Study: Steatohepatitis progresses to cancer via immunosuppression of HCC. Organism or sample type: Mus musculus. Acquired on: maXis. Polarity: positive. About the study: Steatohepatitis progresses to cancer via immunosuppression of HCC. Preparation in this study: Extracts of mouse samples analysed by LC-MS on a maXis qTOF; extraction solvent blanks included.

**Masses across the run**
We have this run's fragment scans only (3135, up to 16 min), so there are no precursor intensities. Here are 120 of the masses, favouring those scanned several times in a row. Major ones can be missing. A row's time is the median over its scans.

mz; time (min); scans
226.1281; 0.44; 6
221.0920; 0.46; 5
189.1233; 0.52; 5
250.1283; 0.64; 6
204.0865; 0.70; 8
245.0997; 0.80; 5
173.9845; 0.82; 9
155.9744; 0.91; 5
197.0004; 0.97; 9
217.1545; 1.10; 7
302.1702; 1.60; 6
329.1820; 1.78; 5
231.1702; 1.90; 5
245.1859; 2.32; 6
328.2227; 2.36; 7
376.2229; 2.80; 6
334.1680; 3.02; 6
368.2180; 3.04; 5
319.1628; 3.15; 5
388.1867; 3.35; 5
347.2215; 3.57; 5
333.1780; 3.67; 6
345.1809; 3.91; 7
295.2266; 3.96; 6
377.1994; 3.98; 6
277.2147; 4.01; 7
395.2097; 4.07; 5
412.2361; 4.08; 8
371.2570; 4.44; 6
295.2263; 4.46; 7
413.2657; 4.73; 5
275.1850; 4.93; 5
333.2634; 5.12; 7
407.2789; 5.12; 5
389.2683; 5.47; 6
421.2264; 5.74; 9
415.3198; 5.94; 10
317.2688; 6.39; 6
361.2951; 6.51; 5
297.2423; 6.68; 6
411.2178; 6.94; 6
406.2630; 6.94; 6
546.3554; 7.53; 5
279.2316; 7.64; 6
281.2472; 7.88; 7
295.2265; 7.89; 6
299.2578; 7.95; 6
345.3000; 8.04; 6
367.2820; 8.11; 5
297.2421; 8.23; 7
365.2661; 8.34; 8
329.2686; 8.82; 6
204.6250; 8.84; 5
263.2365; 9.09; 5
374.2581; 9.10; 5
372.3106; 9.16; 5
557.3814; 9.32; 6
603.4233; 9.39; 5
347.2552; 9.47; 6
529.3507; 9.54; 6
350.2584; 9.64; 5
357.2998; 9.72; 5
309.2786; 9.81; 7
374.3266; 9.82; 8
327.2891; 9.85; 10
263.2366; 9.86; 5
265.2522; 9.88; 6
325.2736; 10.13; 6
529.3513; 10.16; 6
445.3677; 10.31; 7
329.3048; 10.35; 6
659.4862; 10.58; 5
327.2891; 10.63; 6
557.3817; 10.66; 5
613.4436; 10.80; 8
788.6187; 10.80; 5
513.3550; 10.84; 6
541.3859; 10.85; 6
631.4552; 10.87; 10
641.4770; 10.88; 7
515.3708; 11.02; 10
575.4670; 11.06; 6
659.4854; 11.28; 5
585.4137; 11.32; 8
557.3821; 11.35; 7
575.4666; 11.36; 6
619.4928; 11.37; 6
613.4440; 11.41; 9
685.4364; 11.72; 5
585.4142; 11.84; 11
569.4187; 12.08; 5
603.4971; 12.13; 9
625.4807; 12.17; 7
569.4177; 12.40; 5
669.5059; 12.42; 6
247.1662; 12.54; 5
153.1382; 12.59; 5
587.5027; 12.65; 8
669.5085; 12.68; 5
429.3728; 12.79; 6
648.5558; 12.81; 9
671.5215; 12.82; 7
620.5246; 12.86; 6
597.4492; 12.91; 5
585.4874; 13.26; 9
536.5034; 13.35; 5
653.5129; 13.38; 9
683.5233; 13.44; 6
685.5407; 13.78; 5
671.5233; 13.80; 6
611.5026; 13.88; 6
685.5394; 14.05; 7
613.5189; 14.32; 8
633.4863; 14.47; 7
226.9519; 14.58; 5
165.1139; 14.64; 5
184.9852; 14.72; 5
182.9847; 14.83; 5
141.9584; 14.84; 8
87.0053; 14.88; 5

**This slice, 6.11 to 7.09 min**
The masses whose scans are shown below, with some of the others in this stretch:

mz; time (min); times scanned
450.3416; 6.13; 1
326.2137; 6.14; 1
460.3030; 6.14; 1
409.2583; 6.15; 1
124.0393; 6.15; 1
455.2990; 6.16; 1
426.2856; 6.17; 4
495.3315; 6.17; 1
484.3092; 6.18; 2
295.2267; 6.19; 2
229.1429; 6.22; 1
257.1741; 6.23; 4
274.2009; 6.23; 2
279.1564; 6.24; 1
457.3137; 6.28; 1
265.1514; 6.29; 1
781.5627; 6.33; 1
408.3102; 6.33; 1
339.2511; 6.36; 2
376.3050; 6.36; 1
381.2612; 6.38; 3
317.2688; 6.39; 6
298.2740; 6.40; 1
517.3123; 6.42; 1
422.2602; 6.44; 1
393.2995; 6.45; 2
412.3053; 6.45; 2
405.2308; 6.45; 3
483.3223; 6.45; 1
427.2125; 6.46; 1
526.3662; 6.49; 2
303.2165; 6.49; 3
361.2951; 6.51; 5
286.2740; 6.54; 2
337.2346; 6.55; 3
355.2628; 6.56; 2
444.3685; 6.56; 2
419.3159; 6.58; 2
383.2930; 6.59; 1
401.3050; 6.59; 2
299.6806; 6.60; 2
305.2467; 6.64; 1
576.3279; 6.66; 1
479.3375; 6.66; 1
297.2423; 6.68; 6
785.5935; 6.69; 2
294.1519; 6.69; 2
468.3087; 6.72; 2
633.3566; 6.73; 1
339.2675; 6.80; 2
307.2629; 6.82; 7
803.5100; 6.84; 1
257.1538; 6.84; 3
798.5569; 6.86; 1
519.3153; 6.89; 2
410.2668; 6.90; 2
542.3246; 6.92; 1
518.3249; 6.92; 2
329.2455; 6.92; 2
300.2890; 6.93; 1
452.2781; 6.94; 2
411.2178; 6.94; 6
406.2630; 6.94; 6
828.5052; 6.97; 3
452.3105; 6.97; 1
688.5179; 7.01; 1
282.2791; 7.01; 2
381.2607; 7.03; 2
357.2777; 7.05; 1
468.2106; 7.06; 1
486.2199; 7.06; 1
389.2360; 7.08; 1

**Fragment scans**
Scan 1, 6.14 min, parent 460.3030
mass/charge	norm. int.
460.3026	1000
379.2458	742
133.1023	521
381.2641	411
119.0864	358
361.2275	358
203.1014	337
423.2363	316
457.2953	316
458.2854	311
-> Ion formula probably C25H43NNaO5+.

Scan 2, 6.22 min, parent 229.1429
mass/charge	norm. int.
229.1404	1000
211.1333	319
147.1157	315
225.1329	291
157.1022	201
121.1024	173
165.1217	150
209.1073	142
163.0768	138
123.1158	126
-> Neutral losses: H2O to 211.1333. Formula: undetermined. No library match.

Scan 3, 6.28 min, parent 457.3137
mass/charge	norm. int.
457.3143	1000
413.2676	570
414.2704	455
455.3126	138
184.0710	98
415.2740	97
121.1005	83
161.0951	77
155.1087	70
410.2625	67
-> Fragments with one fitting formula: 121.1005 C9H13+. Formula: undetermined. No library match.

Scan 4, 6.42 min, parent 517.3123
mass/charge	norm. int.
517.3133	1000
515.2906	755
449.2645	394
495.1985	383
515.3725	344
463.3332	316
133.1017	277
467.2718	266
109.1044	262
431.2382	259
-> Fragments with one fitting formula: 133.1017 C10H13+. Formula: undetermined. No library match.

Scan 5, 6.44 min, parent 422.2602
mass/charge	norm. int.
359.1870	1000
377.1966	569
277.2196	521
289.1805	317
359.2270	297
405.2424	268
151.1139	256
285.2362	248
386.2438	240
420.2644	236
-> Formula: undetermined. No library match.

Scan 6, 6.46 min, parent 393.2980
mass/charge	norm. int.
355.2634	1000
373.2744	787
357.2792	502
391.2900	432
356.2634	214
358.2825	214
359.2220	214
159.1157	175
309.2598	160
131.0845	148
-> The ion is C24H41O4+. This scan alone may not settle the call.

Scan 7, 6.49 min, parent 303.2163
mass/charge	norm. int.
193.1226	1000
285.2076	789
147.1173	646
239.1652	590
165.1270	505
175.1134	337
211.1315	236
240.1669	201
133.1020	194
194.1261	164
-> Assigned ions: 285.2076 C16H29O4+, 239.1652 C14H23O3+, 147.1173 C11H15+. C16H31O5+; most likely C16H30O5 as [M+H]+. No structure assigned. Likely class: Fatty Acyls.

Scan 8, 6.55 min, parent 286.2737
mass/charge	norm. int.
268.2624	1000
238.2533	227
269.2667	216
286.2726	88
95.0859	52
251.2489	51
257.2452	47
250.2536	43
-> Neutral losses: H2O to 268.2624. C17H36NO2+; most likely C17H35NO2 as [M+H]+. No structure assigned. This scan alone may not settle the call.

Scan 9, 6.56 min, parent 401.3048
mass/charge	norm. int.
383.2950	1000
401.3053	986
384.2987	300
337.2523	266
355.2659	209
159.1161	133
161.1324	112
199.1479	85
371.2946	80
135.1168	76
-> Neutral losses: H2O to 383.2950. Fragment formulas: 383.2950 C26H39O2+, 337.2523 C24H33O+, 161.1324 C12H17+, 159.1161 C12H15+. Tentatively CCOC(=O)CCC(C)C1CCC2C3C(O)C(O)C4CC(O)CCC4(C)C3CCC12C or a related isomer (C26H44O5, [M+H-2H2O]+). Likely class: Steroids and steroid derivatives.
Ranked candidates for C26H44O5 [M+H-2H2O]+: CCOC(=O)CCC(C)C1CCC2C3C(O)C(O)C4CC(O)CCC4(C)C3CCC12C: 0.40 | none of these: 0.60

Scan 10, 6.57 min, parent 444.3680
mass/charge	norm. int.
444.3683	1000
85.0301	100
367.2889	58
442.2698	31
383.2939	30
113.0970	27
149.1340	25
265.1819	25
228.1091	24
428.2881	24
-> The ion is C25H50NO5+. This scan alone may not settle the call.

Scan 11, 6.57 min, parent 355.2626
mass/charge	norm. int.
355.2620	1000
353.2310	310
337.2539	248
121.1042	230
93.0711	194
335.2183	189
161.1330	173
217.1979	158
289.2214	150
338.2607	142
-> Ion formula probably C24H35O2+.

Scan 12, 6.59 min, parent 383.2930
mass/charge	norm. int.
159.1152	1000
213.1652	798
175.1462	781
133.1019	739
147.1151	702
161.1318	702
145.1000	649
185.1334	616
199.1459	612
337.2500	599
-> Neutral losses: C2H6O to 337.2500. Fragments with one fitting formula: 161.1318 C12H17+, 133.1019 C10H13+. Formula: undetermined. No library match.

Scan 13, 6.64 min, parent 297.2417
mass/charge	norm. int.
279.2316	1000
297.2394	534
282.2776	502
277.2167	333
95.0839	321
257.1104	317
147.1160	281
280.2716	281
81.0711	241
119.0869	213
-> Neutral losses: H2O to 279.2316. Formula: undetermined. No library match.

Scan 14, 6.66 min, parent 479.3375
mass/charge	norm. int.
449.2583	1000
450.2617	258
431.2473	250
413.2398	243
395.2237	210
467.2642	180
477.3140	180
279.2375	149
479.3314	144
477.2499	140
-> Ion formula probably C28H47O6+. Much of the strong signal is not assigned to this ion.

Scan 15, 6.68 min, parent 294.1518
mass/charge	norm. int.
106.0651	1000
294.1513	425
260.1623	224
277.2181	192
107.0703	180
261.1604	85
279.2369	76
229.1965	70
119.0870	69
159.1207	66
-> Peaks explained: 159.1207 C9H19S+, 106.0651 C7H8N+. Ion formula probably C16H24NO2S+.

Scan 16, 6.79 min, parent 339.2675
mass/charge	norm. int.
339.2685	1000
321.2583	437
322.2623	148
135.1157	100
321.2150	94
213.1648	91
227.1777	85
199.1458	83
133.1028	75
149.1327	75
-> Neutral losses: H2O to 321.2583. Ion formula probably C24H35O+.

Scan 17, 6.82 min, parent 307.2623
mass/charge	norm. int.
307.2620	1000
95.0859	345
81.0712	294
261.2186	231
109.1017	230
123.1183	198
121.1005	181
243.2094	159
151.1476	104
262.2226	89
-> The ion is C20H35O2+. This scan alone may not settle the call.

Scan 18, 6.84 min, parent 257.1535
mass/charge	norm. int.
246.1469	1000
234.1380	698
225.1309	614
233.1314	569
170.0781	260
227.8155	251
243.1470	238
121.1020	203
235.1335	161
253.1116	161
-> Fragments with one fitting formula: 121.1020 C9H13+. Formula: undetermined. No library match.

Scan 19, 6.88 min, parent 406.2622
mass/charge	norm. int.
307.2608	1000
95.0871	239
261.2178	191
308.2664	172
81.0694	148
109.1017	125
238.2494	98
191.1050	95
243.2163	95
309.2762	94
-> Ion formula probably C20H40NO5S+.

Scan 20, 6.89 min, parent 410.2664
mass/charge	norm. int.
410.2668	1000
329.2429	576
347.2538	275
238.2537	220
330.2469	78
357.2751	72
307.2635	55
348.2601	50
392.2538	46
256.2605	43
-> Ion formula probably C19H41NO6P+. This scan alone may not settle the call.

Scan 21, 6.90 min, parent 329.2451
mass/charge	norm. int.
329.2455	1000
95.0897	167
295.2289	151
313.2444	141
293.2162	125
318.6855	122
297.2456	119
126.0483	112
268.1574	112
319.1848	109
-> The ion is C20H34NaO2+. This ion alone may not settle the call. Much of the strong signal is not assigned to this ion.

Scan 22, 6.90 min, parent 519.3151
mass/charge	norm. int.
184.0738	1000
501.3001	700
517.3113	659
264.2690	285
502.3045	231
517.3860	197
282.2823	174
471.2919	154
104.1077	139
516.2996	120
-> Fragments with one fitting formula: 104.1077 C5H14NO+. Formula: undetermined. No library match.

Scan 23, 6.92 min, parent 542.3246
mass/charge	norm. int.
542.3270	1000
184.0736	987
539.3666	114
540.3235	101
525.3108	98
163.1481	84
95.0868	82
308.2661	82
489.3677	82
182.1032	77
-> Assigned product ions: 184.0736 C5H15NO4P+, 163.1481 C12H19+. Tentatively the lipid LPC 20:5 (C28H48NO7P, [M+H]+).

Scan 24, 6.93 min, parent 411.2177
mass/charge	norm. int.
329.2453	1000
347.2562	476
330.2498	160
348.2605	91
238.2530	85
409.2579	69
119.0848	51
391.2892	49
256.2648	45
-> C20H36NaO5S+; most likely C20H36O5S as [M+Na]+. No structure assigned. Likely class: Fatty Acyls. This scan alone may not settle the call.

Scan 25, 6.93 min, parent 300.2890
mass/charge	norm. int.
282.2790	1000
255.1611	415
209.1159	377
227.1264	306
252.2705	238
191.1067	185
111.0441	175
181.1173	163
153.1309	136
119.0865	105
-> Neutral losses: H2O to 282.2790. The ion is C18H38NO2+.

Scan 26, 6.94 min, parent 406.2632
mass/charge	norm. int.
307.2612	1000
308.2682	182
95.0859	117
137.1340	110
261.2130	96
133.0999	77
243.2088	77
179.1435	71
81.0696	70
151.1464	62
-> Appears at about the same time as scan 24, and the two masses fit one molecule, C20H36O5S, as [M+Na]+ there and [M+NH4]+ here. So this ion is probably C20H40NO5S+.

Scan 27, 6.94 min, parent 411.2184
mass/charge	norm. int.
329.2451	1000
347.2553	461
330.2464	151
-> C20H36NaO5S+; most likely C20H36O5S as [M+Na]+. No structure assigned. Likely class: Fatty Acyls. This scan alone may not settle the call.

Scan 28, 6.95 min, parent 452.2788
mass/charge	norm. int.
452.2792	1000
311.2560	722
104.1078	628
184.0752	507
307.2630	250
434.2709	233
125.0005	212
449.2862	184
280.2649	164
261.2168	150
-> The ion is C21H43NO7P+. Likely class: Glycerophospholipids. This scan alone may not settle the call.

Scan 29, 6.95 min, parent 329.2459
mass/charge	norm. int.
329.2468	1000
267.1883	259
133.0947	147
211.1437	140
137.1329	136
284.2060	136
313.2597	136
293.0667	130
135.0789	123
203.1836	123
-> Ion formula probably C22H33O2+. This scan alone may not settle the call. Much of the strong signal is not assigned to this ion.

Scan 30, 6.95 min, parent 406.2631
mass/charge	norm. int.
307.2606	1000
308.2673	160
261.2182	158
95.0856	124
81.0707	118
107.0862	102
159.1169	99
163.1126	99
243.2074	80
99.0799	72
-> Elutes with scan 24, and the two masses fit one molecule, C20H36O5S, as [M+Na]+ there and [M+NH4]+ here. So this ion is probably C20H40NO5S+.

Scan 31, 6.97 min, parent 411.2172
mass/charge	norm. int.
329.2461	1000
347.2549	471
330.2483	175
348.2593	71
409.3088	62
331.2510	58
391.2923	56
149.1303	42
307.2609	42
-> C20H36NaO5S+; most likely C20H36O5S as [M+Na]+. No structure assigned. Likely class: Fatty Acyls.

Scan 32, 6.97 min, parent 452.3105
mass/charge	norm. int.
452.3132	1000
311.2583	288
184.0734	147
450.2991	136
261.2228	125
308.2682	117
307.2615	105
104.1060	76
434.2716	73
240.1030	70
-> Ion formula probably C22H47NO6P+. This scan alone may not settle the call.

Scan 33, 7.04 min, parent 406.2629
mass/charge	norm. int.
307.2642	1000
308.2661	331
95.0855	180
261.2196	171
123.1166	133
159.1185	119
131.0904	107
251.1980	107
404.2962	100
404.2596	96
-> Elutes with scan 24, and together they fit one molecule, C20H36O5S, as [M+Na]+ there and [M+NH4]+ here. That would make the ion C20H40NO5S+.

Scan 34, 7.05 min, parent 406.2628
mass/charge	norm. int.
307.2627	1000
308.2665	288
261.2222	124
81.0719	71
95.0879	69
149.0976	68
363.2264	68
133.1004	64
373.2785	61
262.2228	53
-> Elutes with scan 24, and together they fit one molecule, C20H36O5S, as [M+Na]+ there and [M+NH4]+ here. The ion is then C20H40NO5S+.

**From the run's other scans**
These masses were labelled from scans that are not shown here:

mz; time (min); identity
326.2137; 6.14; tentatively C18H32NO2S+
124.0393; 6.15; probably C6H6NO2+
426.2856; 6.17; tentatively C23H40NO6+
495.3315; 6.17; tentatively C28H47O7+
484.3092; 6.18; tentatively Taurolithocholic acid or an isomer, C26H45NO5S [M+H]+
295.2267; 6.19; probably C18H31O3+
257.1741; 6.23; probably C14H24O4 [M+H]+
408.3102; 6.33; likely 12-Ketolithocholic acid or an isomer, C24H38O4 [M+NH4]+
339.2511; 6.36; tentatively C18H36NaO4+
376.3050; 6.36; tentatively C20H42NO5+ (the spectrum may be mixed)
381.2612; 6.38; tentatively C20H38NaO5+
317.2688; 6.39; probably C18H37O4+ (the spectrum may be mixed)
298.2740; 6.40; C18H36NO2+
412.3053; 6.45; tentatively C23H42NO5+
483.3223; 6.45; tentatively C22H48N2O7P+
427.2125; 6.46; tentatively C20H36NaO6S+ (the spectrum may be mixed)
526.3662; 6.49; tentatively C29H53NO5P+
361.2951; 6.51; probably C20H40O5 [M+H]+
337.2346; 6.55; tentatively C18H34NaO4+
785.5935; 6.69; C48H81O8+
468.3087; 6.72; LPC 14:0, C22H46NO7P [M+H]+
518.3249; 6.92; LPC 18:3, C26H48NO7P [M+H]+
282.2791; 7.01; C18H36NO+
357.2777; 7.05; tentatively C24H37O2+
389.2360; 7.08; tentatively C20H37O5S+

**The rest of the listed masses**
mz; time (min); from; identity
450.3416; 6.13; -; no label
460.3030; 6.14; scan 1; tentatively C25H43NNaO5+
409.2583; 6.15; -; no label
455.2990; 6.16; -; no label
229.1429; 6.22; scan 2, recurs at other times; no label (perhaps background, or a peak's tail)
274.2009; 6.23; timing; probably [M+NH4]+ of the molecule that gives 257.1741 (C14H24O4)
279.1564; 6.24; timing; probably [M+Na]+ of the molecule that gives 257.1741 (C14H24O4)
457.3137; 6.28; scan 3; no label
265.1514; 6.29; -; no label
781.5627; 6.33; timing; probably [2M+H]+ of the molecule that gives 408.3102 (likely 12-Ketolithocholic acid or an isomer)
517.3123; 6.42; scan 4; no label
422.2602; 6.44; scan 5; no label
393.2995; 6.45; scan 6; probably C24H41O4+
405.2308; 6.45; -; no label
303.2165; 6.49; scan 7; probably C16H30O5 [M+H]+
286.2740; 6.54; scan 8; probably C17H35NO2 [M+H]+
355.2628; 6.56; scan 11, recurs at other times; tentatively C24H35O2+ (perhaps background, or a peak's tail)
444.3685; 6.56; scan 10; probably C25H50NO5+
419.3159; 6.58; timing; probably [M+H-H2O]+ of the molecule that gives 401.3050 (C26H44O5)
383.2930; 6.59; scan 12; no label
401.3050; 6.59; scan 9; tentatively CCOC(=O)CCC(C)C1CCC2C3C(O)C(O)C4CC(O)CCC4(C)C3CCC12C or an isomer, C26H44O5 [M+H-2H2O]+
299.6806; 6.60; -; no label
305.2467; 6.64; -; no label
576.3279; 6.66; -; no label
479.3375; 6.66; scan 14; tentatively C28H47O6+ (the spectrum may be mixed)
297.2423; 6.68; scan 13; no label
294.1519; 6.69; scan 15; tentatively C16H24NO2S+
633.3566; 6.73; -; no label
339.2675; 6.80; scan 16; tentatively C24H35O+
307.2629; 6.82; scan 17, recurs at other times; probably C20H35O2+ (perhaps background, or a peak's tail)
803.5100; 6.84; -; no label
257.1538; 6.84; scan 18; no label
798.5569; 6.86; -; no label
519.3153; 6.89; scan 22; no label
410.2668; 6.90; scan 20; tentatively C19H41NO6P+
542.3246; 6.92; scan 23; tentatively LPC 20:5, C28H48NO7P [M+H]+
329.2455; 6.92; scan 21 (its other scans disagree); probably C20H34NaO2+ (the spectrum may be mixed)
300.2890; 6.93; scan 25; probably C18H38NO2+
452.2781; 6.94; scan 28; probably C21H43NO7P+
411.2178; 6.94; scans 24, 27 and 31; probably C20H36O5S [M+Na]+
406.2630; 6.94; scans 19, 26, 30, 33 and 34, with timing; probably [M+NH4]+ of the molecule that gives 411.2178 (C20H36O5S)
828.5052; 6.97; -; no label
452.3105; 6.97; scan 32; tentatively C22H47NO6P+
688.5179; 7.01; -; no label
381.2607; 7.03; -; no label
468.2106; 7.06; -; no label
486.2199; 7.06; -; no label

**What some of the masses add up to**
- At 6.23 min, 3 masses probably come from one molecule, C14H24O4: 257.1741 [M+H]+, 279.1564 [M+Na]+ and 274.2009 [M+NH4]+.
- At 6.33 min, 2 masses probably come from one molecule, likely 12-Ketolithocholic acid or an isomer (C24H38O4): 408.3102 [M+NH4]+ and 781.5627 [2M+H]+.
- At 6.59 min, 2 masses probably come from one molecule, tentatively CCOC(=O)CCC(C)C1CCC2C3C(O)C(O)C4CC(O)CCC4(C)C3CCC12C or an isomer (C26H44O5): 401.3050 [M+H-2H2O]+ and 419.3159 [M+H-H2O]+.
- At 6.94 min, 2 masses probably come from one molecule, C20H36O5S: 411.2178 [M+Na]+ and 406.2630 [M+NH4]+.